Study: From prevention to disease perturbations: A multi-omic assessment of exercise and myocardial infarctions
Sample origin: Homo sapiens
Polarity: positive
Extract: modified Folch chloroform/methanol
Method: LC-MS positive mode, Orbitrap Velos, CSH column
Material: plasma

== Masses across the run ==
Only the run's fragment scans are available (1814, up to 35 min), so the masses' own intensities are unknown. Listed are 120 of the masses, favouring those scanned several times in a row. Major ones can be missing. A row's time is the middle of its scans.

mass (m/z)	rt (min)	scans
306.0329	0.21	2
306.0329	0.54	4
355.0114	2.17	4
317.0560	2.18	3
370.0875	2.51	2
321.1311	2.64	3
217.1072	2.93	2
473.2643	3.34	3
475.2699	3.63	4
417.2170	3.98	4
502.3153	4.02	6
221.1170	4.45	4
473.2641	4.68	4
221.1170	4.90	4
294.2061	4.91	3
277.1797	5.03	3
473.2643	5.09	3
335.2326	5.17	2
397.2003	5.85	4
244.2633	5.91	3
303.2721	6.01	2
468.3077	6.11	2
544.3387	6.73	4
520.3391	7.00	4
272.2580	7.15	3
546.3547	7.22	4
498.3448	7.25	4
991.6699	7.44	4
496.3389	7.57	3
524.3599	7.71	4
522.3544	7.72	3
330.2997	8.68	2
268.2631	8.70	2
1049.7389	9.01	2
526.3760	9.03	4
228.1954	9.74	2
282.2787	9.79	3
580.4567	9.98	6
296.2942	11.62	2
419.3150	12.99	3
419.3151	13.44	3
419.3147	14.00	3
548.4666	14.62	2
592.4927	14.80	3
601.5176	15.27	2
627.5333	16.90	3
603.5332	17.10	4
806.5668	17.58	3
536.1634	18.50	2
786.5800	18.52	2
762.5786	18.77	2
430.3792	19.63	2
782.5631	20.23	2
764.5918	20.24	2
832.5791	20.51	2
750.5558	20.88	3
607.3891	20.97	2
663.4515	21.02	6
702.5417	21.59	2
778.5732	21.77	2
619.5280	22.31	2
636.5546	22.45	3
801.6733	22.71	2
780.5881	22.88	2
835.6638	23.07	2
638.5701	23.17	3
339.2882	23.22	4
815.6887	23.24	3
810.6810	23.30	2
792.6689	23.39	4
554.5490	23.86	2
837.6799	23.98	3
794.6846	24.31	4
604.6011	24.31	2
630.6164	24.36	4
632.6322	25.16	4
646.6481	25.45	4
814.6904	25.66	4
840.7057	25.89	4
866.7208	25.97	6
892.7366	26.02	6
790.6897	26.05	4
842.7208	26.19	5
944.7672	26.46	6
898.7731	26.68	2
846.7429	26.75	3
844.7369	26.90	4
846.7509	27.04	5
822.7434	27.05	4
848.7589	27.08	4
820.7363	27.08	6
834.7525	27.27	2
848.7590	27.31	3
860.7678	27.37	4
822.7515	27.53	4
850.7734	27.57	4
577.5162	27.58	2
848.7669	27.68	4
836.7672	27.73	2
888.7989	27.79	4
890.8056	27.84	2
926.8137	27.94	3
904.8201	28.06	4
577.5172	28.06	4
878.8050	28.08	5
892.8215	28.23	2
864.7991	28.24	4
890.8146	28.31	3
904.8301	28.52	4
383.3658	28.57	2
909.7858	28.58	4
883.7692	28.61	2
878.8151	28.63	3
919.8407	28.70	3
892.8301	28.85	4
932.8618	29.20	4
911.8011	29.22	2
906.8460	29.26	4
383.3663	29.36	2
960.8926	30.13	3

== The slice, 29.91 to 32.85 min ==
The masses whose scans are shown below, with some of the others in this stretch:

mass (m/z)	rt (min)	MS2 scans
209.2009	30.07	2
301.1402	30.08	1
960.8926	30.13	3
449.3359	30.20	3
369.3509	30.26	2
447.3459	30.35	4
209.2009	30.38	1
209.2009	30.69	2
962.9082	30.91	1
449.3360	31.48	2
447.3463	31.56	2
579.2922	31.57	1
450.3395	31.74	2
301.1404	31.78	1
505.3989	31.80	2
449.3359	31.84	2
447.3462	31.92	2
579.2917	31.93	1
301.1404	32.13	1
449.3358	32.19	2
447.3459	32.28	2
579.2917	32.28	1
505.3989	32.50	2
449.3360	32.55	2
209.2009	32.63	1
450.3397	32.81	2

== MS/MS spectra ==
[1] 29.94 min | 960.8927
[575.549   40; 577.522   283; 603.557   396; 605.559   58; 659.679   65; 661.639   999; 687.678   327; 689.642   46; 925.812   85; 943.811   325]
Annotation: Best ion formula, uncertain: C61H118NO6+. Confidence 0.79.
Fragment ions:
  689.642 C45H85O4+
  603.557 C36H75O6+

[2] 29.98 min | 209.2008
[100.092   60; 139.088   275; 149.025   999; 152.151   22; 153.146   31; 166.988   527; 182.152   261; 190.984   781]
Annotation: The ion is C13H25N2+. A better scan would help confirm this. Some main peaks are unassigned, so the spectrum may be mixed.

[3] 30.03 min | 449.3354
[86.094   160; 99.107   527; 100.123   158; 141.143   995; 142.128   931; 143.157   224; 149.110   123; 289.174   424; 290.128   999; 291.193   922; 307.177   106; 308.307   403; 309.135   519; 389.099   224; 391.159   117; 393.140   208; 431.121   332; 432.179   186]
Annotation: Best ion formula, uncertain: C26H45N2O4+. A better scan would help confirm this. Some main peaks are unassigned, so the spectrum may be mixed.

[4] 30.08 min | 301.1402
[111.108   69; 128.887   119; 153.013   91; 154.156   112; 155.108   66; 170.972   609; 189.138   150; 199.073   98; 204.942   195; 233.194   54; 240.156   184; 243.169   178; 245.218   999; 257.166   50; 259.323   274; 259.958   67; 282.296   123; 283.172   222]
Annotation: Best ion formula, uncertain: C16H22NaO4+. A better scan would help confirm this.

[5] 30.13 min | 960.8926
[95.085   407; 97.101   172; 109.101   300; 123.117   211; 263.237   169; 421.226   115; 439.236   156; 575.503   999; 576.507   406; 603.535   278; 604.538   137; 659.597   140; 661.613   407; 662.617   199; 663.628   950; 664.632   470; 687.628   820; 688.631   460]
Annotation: Level 3: TG 58:2 | C61H114O6 | [M+NH4]+.
Fragment ions:
  687.628 C45H83O4+
  663.628 C43H83O4+
  661.613 C43H81O4+
  659.597 C43H79O4+
  603.535 C39H71O4+
  575.503 C37H67O4+
  263.237 C18H31O+
  123.117 C9H15+
  109.101 C8H13+
  97.101 C7H13+
  95.085 C7H11+

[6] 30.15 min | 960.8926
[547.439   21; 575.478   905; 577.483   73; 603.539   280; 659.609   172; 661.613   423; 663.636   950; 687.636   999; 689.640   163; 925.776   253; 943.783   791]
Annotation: The ion is C61H118NO6+.

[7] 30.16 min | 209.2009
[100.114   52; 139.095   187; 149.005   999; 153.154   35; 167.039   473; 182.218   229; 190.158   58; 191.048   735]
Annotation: The ion is C13H25N2+. A better scan would help confirm this. Some main peaks are unassigned, so the spectrum may be mixed.

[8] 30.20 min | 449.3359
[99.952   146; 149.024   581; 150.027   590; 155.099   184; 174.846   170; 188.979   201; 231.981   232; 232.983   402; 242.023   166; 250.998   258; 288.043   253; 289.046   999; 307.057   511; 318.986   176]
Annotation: Best ion formula, uncertain: C26H45N2O4+. A better scan would help confirm this.

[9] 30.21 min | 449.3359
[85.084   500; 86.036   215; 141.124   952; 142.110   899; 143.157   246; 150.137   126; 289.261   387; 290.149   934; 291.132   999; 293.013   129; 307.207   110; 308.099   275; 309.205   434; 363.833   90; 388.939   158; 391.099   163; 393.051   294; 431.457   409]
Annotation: Best ion formula, uncertain: C26H45N2O4+. A better scan would help confirm this. Some main peaks are unassigned, so the spectrum may be mixed.

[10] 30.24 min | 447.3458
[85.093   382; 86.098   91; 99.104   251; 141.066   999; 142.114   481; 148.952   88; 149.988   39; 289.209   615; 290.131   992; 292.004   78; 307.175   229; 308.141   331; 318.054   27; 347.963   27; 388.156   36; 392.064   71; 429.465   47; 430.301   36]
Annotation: Best ion formula, uncertain: C28H47O4+. A better scan would help confirm this. Some main peaks are unassigned, so the spectrum may be mixed.

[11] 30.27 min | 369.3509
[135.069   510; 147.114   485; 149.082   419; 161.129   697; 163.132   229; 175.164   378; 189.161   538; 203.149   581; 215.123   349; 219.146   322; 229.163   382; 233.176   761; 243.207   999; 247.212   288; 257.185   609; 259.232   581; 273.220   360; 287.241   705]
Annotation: The ion is C27H45+. A better scan would help confirm this. Some main peaks are unassigned, so the spectrum may be mixed.

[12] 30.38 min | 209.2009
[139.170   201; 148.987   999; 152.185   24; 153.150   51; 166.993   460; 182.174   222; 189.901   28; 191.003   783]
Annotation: Reads as siloxane background ion. A better scan would help confirm this. Confidence 0.93.

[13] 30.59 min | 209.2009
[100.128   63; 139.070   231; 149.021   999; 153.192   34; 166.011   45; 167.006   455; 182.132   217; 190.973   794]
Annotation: Reads as siloxane background ion. A better scan would help confirm this. Confidence 0.80.

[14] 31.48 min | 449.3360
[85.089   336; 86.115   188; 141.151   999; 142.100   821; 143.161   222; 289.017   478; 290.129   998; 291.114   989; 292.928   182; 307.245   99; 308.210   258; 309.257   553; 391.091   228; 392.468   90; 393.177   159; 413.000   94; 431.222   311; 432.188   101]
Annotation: Best ion formula, uncertain: C26H45N2O4+. A better scan would help confirm this. Some main peaks are unassigned, so the spectrum may be mixed.

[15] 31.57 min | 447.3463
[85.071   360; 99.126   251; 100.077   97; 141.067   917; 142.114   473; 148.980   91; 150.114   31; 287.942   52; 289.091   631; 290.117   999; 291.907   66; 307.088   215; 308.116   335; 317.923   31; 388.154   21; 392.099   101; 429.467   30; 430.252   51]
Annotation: Best ion formula, uncertain: C28H47O4+. A better scan would help confirm this. Some main peaks are unassigned, so the spectrum may be mixed.

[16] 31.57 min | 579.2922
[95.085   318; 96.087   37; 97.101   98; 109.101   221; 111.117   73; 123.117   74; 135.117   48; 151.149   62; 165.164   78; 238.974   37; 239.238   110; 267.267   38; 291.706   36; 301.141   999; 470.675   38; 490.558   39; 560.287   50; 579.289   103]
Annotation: Best ion formula, uncertain: C32H44NaO8+. Confidence 0.59.
Fragment ions:
  579.289 C32H44NaO8+ precursor
  301.141 C16H22NaO4+
  239.238 C16H31O+
  165.164 C12H21+
  151.149 C11H19+
  135.117 C10H15+
  123.117 C9H15+
  111.117 C8H15+
  109.101 C8H13+
  97.101 C7H13+
  95.085 C7H11+

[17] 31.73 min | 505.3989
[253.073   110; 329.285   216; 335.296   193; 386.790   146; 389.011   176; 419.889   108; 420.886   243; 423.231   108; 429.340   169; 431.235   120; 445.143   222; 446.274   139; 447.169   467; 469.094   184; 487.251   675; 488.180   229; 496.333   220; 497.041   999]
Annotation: Best ion formula, uncertain: C30H53N2O4+. A better scan would help confirm this. Some main peaks are unassigned, so the spectrum may be mixed.

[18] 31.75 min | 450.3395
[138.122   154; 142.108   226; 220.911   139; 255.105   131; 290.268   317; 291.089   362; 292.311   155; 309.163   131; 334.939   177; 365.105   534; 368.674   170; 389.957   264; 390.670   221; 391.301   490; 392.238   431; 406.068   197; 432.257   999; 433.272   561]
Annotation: Best ion formula, uncertain: C26H45N2O4+. What was isolated is the M+1 isotope of that ion.

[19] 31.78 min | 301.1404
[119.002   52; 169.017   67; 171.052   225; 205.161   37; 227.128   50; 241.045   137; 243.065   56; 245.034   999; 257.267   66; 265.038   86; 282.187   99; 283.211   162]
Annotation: Best ion formula, uncertain: C16H22NaO4+. A better scan would help confirm this.

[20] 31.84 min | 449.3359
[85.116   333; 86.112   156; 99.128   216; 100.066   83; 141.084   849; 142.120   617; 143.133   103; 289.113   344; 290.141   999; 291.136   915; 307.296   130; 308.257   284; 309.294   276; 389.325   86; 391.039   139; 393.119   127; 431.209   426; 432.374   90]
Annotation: Best ion formula, uncertain: C26H45N2O4+. A better scan would help confirm this. Some main peaks are unassigned, so the spectrum may be mixed.

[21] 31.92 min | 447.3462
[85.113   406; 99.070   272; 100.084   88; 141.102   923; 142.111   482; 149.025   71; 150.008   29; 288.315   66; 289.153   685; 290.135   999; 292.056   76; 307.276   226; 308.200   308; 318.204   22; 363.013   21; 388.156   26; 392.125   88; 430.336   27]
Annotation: Best ion formula, uncertain: C28H47O4+. A better scan would help confirm this. Some main peaks are unassigned, so the spectrum may be mixed.

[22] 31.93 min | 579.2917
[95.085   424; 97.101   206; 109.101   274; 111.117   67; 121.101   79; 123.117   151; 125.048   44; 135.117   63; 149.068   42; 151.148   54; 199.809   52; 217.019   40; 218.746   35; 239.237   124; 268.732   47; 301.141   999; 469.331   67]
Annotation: Best ion formula, uncertain: C32H44NaO8+. Confidence 0.59.
Fragment ions:
  301.141 C16H22NaO4+
  239.237 C16H31O+
  151.148 C11H19+
  135.117 C10H15+
  123.117 C9H15+
  121.101 C9H13+
  111.117 C8H15+
  109.101 C8H13+
  97.101 C7H13+
  95.085 C7H11+

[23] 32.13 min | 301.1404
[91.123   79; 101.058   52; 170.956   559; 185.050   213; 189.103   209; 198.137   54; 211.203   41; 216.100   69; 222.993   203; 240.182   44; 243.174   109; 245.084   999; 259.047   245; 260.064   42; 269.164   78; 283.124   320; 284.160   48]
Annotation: Best ion formula, uncertain: C16H22NaO4+. A better scan would help confirm this.

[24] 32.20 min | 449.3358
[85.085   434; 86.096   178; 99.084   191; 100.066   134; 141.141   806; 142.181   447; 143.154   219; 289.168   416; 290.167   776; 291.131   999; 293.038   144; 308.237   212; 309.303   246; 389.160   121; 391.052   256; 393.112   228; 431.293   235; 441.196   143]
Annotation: Best ion formula, uncertain: C26H45N2O4+. A better scan would help confirm this. Some main peaks are unassigned, so the spectrum may be mixed.

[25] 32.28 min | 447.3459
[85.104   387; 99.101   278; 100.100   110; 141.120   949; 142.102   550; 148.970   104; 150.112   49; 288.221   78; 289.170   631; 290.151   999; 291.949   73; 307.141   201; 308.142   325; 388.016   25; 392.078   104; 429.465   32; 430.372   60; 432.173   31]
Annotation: Best ion formula, uncertain: C28H47O4+. Some main peaks are unassigned, so the spectrum may be mixed.

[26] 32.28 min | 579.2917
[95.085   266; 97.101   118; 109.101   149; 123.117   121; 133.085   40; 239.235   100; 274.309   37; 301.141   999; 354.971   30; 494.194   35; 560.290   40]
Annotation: Best ion formula, uncertain: C32H44NaO8+. Confidence 0.59.
Fragment ions:
  301.141 C16H22NaO4+
  123.117 C9H15+
  109.101 C8H13+
  97.101 C7H13+
  95.085 C7H11+

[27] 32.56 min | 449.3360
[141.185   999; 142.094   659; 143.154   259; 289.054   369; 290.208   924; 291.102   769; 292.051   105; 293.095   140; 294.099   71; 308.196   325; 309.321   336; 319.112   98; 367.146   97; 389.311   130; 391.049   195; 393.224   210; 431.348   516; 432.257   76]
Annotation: Best ion formula, uncertain: C26H45N2O4+. A better scan would help confirm this. Some main peaks are unassigned, so the spectrum may be mixed.

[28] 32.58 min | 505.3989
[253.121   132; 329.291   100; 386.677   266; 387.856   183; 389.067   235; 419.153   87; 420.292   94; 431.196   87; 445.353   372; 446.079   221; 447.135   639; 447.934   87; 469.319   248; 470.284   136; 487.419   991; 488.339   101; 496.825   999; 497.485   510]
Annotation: Best ion formula, uncertain: C30H53N2O4+. A better scan would help confirm this. Some main peaks are unassigned, so the spectrum may be mixed.

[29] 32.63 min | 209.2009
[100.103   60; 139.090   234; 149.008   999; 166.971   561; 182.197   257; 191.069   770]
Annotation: Reads as siloxane background ion. A better scan would help confirm this. Confidence 0.93.

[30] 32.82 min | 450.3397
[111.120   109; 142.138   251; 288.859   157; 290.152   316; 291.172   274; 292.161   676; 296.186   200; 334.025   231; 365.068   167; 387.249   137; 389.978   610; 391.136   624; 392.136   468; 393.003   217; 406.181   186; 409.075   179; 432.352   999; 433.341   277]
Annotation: Best ion formula, uncertain: C26H45N2O4+. What was isolated is the M+1 isotope of that ion.

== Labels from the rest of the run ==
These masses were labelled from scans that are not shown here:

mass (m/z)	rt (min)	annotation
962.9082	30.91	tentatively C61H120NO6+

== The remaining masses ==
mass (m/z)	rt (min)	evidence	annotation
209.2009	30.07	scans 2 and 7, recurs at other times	probably C13H25N2+ (the spectrum may be mixed) (perhaps background, or a peak's tail)
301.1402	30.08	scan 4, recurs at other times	tentatively C16H22NaO4+ (perhaps background, or a peak's tail)
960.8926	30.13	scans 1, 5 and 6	TG 58:2, C61H114O6 [M+NH4]+
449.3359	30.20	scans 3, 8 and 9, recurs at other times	tentatively C26H45N2O4+ (the spectrum may be mixed) (perhaps background, or a peak's tail)
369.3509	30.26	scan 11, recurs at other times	probably C27H45+ (the spectrum may be mixed) (perhaps background, or a peak's tail)
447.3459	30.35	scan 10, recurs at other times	tentatively C28H47O4+ (the spectrum may be mixed) (perhaps background, or a peak's tail)
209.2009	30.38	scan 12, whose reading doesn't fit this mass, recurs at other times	unknown (perhaps background, or a peak's tail)
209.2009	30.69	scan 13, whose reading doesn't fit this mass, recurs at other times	unknown (perhaps background, or a peak's tail)
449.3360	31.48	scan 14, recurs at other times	tentatively C26H45N2O4+ (the spectrum may be mixed) (perhaps background, or a peak's tail)
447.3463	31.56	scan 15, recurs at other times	tentatively C28H47O4+ (the spectrum may be mixed) (perhaps background, or a peak's tail)
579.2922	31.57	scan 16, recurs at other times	tentatively C32H44NaO8+ (perhaps background, or a peak's tail)
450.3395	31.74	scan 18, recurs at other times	perhaps an isotope peak of C26H45N2O4+ (perhaps background, or a peak's tail)
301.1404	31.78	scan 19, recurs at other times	tentatively C16H22NaO4+ (perhaps background, or a peak's tail)
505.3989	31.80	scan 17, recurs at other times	tentatively C30H53N2O4+ (the spectrum may be mixed) (perhaps background, or a peak's tail)
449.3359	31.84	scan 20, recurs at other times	tentatively C26H45N2O4+ (the spectrum may be mixed) (perhaps background, or a peak's tail)
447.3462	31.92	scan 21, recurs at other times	tentatively C28H47O4+ (the spectrum may be mixed) (perhaps background, or a peak's tail)
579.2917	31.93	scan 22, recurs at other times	tentatively C32H44NaO8+ (perhaps background, or a peak's tail)
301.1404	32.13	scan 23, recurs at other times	tentatively C16H22NaO4+ (perhaps background, or a peak's tail)
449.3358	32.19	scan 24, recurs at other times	tentatively C26H45N2O4+ (the spectrum may be mixed) (perhaps background, or a peak's tail)
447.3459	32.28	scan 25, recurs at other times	tentatively C28H47O4+ (the spectrum may be mixed) (perhaps background, or a peak's tail)
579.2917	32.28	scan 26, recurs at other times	tentatively C32H44NaO8+ (perhaps background, or a peak's tail)
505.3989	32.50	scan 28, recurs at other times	tentatively C30H53N2O4+ (the spectrum may be mixed) (perhaps background, or a peak's tail)
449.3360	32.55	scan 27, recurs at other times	tentatively C26H45N2O4+ (the spectrum may be mixed) (perhaps background, or a peak's tail)
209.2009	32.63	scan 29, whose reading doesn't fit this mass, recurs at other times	unknown (perhaps background, or a peak's tail)
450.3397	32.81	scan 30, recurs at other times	perhaps an isotope peak of C26H45N2O4+ (perhaps background, or a peak's tail)